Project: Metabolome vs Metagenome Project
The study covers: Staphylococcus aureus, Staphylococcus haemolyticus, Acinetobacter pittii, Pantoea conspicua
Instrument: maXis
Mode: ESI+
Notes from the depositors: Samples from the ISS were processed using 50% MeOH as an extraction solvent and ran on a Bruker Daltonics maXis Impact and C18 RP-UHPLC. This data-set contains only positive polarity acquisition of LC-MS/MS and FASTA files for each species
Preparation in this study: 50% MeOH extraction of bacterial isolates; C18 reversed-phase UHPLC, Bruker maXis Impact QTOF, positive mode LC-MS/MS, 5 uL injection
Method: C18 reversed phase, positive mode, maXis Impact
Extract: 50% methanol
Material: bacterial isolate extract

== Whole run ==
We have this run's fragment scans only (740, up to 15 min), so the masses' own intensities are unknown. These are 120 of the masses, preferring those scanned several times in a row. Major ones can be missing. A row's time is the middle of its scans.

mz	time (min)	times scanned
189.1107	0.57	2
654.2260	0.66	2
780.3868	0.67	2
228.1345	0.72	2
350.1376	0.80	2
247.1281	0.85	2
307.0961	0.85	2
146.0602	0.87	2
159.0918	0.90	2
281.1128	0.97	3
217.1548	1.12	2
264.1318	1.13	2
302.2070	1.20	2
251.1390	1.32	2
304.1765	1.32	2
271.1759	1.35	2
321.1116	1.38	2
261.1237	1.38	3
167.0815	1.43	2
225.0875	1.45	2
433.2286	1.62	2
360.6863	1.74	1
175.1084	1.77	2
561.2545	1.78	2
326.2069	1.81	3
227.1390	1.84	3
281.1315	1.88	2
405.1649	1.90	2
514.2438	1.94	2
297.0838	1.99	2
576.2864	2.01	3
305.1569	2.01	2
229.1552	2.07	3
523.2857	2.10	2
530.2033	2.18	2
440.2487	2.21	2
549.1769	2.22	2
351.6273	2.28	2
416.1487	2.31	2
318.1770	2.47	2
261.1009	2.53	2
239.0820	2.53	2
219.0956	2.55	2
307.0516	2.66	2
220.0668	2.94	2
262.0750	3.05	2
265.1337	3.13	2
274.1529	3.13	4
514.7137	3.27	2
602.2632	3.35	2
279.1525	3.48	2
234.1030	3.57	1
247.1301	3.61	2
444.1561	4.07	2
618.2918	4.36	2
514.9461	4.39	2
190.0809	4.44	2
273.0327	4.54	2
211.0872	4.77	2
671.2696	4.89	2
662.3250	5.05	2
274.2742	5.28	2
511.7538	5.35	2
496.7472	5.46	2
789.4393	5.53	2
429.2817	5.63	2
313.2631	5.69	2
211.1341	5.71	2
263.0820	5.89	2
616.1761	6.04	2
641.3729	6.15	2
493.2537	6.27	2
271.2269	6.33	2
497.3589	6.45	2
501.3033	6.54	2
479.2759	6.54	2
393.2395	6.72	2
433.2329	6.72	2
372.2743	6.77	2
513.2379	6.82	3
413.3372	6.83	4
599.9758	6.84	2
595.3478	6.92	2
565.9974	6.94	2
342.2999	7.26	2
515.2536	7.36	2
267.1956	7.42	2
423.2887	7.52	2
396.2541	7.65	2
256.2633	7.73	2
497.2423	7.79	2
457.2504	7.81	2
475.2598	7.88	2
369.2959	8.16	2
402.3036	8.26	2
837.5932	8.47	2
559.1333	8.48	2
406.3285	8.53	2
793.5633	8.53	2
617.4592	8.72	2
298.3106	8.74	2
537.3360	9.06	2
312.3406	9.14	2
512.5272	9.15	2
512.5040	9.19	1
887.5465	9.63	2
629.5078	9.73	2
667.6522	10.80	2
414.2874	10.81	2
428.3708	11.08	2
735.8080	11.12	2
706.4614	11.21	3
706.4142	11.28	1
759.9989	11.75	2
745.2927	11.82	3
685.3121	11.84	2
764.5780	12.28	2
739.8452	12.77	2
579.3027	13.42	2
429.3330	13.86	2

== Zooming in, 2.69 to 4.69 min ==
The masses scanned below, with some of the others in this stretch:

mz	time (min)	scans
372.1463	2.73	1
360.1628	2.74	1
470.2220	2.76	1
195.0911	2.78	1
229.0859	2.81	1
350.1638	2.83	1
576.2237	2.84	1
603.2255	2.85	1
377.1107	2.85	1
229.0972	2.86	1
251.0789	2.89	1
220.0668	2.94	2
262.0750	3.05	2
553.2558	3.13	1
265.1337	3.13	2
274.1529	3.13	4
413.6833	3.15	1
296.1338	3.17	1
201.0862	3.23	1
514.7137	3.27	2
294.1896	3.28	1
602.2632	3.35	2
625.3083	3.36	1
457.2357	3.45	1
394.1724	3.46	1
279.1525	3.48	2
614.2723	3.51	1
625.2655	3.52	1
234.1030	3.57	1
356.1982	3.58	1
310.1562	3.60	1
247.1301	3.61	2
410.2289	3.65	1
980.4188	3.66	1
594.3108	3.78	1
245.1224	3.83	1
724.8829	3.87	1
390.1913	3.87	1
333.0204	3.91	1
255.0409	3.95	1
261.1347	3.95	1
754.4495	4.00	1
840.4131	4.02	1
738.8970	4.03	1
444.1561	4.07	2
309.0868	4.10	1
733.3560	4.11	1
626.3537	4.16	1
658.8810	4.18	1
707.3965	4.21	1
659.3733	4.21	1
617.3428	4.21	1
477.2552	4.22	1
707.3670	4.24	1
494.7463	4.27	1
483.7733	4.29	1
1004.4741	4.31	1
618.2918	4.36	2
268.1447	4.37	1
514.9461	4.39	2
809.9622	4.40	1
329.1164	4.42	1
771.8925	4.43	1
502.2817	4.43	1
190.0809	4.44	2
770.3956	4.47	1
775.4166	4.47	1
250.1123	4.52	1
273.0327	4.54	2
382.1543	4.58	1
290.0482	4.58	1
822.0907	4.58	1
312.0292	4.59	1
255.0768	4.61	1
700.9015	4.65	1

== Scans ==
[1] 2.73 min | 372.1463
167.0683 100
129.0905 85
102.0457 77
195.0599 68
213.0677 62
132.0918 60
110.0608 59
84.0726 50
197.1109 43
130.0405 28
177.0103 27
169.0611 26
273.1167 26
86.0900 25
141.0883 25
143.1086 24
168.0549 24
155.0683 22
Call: Small ions: 168.0549 C10H6N3+, 110.0608 C6H8NO+. Formula: undetermined. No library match.

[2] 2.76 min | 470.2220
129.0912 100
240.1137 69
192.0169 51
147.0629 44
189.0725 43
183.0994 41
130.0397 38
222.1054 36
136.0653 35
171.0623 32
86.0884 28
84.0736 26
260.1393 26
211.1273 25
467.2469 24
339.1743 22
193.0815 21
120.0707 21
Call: Small ions: 129.0912 C7H13O2+. Formula: undetermined. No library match.

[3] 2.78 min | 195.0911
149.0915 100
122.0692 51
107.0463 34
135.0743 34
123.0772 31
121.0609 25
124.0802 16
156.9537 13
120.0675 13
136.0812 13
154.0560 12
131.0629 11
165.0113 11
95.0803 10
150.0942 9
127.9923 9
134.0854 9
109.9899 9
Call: Formula: undetermined. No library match.

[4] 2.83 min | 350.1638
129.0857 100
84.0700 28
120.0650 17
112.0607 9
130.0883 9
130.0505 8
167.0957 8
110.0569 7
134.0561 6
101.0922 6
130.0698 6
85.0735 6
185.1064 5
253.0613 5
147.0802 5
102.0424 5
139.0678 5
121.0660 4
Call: Small ions: 130.0505 C5H8NO3+, 120.0650 C4H10NO3+. Formula: undetermined. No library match.

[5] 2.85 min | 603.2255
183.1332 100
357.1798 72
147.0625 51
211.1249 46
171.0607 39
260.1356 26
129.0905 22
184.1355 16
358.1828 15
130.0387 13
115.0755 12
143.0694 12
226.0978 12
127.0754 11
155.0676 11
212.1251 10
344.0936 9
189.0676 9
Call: Small ions: 127.0754 C7H11O2+, 115.0755 C6H11O2+. Formula: undetermined. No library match.

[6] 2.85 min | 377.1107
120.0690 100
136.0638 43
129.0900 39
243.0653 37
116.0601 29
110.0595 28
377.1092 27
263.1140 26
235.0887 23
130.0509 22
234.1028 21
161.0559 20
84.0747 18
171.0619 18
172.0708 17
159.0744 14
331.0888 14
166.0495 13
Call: Small ions: 172.0708 C6H10N3O3+. Formula: undetermined. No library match.

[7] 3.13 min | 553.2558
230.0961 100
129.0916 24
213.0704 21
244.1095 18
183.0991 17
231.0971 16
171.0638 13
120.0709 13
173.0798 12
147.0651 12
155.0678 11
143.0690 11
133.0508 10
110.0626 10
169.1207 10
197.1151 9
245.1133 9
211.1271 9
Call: Small ions: 129.0916 C7H13O2+. Formula: undetermined. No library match.

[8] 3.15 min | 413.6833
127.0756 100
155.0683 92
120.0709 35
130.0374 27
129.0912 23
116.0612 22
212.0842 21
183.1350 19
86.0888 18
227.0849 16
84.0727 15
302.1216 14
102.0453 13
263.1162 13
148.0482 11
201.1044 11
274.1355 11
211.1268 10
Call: Small ions: 129.0912 C7H13O2+, 127.0756 C7H11O2+. Formula: undetermined. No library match.

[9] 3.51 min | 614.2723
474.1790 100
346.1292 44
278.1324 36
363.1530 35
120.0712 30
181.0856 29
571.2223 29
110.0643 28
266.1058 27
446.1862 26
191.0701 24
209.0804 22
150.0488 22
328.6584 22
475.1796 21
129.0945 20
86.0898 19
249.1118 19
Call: Formula: undetermined. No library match.

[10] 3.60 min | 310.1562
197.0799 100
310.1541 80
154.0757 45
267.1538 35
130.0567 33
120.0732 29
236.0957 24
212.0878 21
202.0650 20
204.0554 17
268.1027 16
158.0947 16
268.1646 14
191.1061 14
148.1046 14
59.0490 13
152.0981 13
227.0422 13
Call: Mass differences fit C6H10O5 to 148.1046. Small ions: 59.0490 C3H7O+. Formula: undetermined. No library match.

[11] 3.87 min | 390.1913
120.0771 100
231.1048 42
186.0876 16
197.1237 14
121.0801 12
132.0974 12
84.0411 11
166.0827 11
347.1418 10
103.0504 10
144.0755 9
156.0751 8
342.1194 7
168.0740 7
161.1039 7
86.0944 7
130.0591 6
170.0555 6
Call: Best ion formula, uncertain: C21H28NO6+. Estimated probability 0.79.

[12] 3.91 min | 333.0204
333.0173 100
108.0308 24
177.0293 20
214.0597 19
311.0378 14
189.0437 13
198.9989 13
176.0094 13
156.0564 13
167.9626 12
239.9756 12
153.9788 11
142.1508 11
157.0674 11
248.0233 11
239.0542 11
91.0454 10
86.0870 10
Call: Level 4: C8H10F2N2O8S | [M+H]+.
Peak assignments: 108.0308 C5H4N2O+•; 153.9788 C2HFNO6+ (C6H10FNO2S lost); 157.0674 C5H11F2O3+ (C3N2O5S lost); 176.0094 C7H6F2OS+•; 239.9756 C6H4F2NO5S+ (C2H7NO3 lost); 333.0173 C8H11F2N2O8S+ (precursor)

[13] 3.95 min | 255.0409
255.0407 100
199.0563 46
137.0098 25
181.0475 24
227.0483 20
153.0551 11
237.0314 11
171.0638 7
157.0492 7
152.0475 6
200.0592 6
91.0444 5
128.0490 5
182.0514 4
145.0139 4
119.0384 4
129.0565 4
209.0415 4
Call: Small ions: 153.0551 C8H9O3+, 128.0490 C9H6N+. Formula: undetermined. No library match.

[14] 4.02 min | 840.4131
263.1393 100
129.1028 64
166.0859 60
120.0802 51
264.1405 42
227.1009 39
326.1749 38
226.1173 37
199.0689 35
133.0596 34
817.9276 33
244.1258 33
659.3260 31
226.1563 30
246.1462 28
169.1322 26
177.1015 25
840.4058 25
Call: Small ions: 129.1028 C6H13N2O+, 120.0802 C8H10N+. Often a marker: 120.0802 (phenylalanine immonium); isomers are possible. Formula: undetermined. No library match.

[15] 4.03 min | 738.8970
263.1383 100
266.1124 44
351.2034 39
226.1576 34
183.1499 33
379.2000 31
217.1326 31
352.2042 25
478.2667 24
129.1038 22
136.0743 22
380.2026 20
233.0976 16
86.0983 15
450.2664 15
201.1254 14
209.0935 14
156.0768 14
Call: Formula: undetermined. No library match.

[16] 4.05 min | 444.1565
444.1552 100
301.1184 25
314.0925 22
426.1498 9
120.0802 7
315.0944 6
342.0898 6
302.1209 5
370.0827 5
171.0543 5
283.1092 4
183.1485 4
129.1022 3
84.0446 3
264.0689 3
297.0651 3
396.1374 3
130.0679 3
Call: Small ions: 120.0802 C8H10N+, 84.0446 C4H6NO+. Often a marker: 120.0802 (phenylalanine immonium); isomers are possible. Formula: undetermined. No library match.

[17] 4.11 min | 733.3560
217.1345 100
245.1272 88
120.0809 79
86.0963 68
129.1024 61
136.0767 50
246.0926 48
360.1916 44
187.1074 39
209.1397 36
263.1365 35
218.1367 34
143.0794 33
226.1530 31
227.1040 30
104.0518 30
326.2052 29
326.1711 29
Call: Small ions: 129.1024 C6H13N2O+, 120.0809 C8H10N+, 86.0963 C5H12N+. Often a marker: 120.0809 (phenylalanine immonium), 86.0963 (leucine or isoleucine immonium); isomers are possible. Formula: undetermined. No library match.

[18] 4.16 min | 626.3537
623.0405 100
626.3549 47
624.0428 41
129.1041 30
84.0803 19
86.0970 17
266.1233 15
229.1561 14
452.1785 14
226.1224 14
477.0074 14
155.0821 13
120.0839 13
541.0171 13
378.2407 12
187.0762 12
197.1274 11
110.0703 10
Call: Small ions: 110.0703 C5H8N3+, 86.0970 C5H12N+, 84.0803 C5H10N+. Often a marker: 86.0970 (leucine or isoleucine immonium), 84.0803 (lysine or pipecolate immonium); isomers are possible. Formula: undetermined. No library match.

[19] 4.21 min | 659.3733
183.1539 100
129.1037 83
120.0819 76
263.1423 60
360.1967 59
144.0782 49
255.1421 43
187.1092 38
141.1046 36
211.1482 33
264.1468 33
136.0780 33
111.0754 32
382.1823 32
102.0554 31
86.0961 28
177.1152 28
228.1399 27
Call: Small ions: 102.0554 C4H8NO2+, 86.0961 C5H12N+. Often a marker: 86.0961 (leucine or isoleucine immonium); isomers are possible. Formula: undetermined. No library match.

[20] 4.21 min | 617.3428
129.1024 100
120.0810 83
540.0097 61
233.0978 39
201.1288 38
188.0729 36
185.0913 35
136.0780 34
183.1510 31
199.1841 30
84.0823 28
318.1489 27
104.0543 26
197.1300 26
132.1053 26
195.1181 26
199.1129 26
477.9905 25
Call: Small ions: 129.1024 C6H13N2O+, 120.0810 C8H10N+. Often a marker: 120.0810 (phenylalanine immonium); isomers are possible. Formula: undetermined. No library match.

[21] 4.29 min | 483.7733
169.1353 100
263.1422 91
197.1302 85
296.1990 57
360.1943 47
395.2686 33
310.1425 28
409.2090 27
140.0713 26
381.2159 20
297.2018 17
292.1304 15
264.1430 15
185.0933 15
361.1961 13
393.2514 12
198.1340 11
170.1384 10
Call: Small ions: 140.0713 C7H10NO2+. Formula: undetermined. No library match.

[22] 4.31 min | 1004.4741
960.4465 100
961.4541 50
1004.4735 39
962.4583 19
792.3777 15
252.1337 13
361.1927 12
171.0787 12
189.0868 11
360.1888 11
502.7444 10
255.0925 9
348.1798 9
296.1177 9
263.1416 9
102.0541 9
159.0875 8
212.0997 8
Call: Small ions: 102.0541 C4H8NO2+. Formula: undetermined. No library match.

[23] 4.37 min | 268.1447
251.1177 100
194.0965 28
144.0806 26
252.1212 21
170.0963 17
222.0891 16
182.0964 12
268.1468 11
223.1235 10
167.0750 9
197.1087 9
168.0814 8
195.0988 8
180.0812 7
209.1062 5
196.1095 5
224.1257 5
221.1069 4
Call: Ion C16H18N3O+, likely [M+H]+ of C16H17N3O; structure open. Estimated probability 0.97.
Candidates for C16H17N3O [M+H]+, with the chance of each: NC(=O)C1=CN2CCc3c([nH]c4ccccc34)C2CC1 (in silico): 15%; none of these: 85%
Peak assignments: 144.0806 C10H10N+ (C6H8N2O lost); 168.0814 C12H10N+ (C4H8N2O lost); 170.0963 C12H12N+ (C4H6N2O lost); 180.0812 C13H10N+ (C3H8N2O lost); 182.0964 C13H12N+ (C3H6N2O lost); 194.0965 C14H12N+ (C2H6N2O lost); 209.1062 C14H13N2+ (C2H5NO lost); 221.1069 C15H13N2+ (CH5NO lost); 223.1235 C15H15N2+ (CH3NO lost); 251.1177 C16H15N2O+ (NH3 lost); 268.1468 C16H18N3O+ (precursor)

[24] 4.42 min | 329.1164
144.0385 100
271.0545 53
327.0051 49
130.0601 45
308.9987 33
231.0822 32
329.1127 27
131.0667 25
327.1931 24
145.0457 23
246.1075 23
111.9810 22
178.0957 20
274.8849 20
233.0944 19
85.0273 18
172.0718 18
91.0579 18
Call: Formula: undetermined. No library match.

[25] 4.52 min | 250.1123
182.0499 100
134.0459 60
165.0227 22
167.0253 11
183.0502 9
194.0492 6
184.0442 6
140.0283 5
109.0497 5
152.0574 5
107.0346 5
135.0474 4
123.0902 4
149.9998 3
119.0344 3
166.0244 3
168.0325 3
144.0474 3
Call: Ion C11H16N5S+, likely [M+H]+ of C11H15N5S; structure open. Estimated probability 0.96.
Candidates for C11H15N5S [M+H]+, with the chance of each: N-(3-methylbut-2-enyl)-2-methylsulfanyl-7H-purin-6-amine, CSc1nc(NCC=C(C)C)c2[nH]cnc2n1: 34%; none of these: 66%
Peak assignments: 107.0346 C4H3N4+ (C7H13NS lost); 134.0459 C5H4N5+ (C6H12S lost); 140.0283 C5H6N3S+ (C6H10N2 lost); 165.0227 C6H5N4S+ (C5H11N lost); 167.0253 C5H5N5S+•; 182.0499 C6H8N5S+ (C5H8 lost); 194.0492 C7H8N5S+ (C4H8 lost)

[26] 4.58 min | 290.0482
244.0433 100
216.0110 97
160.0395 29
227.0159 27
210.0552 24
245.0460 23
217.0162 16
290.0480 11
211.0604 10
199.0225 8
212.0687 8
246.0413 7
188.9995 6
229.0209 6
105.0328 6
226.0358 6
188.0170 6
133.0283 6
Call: Ion C14H12NO4S+, likely [M+H]+ of C14H11NO4S; structure open. Estimated probability 0.98.
Candidates for C14H11NO4S [M+H]+, with the chance of each: O=C1C2=C(SCCC(C(=O)O)N2)C(=O)c2ccccc21 (in silico): 20%; none of these: 80%
Peak assignments: 105.0328 C7H5O+ (C7H7NO3S lost); 133.0283 C8H5O2+ (C6H7NO2S lost); 160.0395 C9H6NO2+ (C5H6O2S lost); 188.0170 C10H6NOS+ (C4H6O3 lost); 210.0552 C13H8NO2+ (CH4O2S lost); 216.0110 C11H6NO2S+ (C3H6O2 lost); 227.0159 C13H7O2S+ (CH5NO2 lost); 244.0433 C13H10NO2S+ (CH2O2 lost); 290.0480 C14H12NO4S+ (precursor)

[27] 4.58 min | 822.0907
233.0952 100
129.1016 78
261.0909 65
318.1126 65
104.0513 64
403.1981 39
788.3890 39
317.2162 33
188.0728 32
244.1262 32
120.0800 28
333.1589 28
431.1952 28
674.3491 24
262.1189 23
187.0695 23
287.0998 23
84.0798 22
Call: Small ions: 120.0800 C8H10N+, 84.0798 C5H10N+. Often a marker: 120.0800 (phenylalanine immonium), 84.0798 (lysine or pipecolate immonium); isomers are possible. Formula: undetermined. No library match.

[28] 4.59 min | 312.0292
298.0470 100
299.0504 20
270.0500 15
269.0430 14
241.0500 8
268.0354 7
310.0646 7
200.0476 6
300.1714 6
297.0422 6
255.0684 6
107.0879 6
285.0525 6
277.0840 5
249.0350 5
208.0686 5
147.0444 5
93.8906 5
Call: Comes out with scan 26, and the two masses fit one molecule, C14H11NO4S, as [M+H]+ there and [M+Na]+ here. That would make the ion C14H11NNaO4S+.

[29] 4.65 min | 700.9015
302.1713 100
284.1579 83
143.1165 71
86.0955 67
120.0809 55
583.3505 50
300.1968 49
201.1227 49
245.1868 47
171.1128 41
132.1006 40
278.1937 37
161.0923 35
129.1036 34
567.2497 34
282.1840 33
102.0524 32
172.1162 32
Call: Small ions: 120.0809 C8H10N+, 86.0955 C5H12N+. Often a marker: 120.0809 (phenylalanine immonium), 86.0955 (leucine or isoleucine immonium); isomers are possible. Formula: undetermined. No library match.

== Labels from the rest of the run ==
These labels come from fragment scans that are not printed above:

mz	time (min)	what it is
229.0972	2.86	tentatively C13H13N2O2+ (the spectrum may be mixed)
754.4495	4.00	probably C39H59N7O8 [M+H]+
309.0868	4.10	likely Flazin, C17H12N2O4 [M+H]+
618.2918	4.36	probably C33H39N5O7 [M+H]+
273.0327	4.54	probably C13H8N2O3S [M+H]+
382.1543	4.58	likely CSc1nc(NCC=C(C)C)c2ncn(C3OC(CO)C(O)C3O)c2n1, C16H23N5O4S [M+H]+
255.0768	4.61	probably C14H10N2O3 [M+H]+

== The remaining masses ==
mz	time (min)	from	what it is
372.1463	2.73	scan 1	unlabelled
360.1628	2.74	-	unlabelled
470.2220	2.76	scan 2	unlabelled
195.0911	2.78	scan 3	unlabelled
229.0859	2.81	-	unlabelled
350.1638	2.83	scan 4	unlabelled
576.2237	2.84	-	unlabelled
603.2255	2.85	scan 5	unlabelled
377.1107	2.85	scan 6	unlabelled
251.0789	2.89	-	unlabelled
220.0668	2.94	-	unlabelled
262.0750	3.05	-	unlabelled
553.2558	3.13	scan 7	unlabelled
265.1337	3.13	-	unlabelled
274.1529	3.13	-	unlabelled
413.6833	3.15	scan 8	unlabelled
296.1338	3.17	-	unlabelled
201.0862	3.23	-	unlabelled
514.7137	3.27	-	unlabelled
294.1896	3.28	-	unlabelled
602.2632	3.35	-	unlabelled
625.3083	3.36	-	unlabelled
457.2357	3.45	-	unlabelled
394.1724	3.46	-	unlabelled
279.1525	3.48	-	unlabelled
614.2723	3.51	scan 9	unlabelled
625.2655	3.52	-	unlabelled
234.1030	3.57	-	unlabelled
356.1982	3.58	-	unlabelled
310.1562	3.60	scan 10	unlabelled
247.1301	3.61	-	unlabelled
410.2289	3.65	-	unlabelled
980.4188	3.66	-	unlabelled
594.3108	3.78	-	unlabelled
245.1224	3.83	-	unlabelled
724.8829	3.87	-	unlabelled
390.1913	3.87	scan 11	tentatively C21H28NO6+
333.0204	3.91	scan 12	probably C8H10F2N2O8S [M+H]+
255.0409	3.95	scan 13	unlabelled
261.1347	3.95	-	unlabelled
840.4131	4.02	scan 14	unlabelled
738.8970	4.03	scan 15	unlabelled
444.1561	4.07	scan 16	unlabelled
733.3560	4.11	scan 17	unlabelled
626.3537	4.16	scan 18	unlabelled
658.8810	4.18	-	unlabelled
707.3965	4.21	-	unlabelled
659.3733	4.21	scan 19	unlabelled
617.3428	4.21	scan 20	unlabelled
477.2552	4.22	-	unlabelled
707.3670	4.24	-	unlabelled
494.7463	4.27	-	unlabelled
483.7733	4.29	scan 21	unlabelled
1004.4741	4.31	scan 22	unlabelled
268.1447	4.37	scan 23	probably C16H17N3O [M+H]+
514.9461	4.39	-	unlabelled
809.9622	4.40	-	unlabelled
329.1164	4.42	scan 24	unlabelled
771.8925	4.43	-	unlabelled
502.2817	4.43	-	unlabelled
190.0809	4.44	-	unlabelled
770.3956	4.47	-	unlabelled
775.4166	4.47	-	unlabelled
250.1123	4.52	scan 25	probably C11H15N5S [M+H]+
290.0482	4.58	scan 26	probably C14H11NO4S [M+H]+
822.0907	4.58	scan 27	unlabelled
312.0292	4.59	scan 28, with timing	probably [M+Na]+ of the molecule that gives 290.0482 (C14H11NO4S)
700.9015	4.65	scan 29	unlabelled

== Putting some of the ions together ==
- At 4.58 min, 2 masses probably come from one molecule, C14H11NO4S: 290.0482 [M+H]+ and 312.0292 [M+Na]+.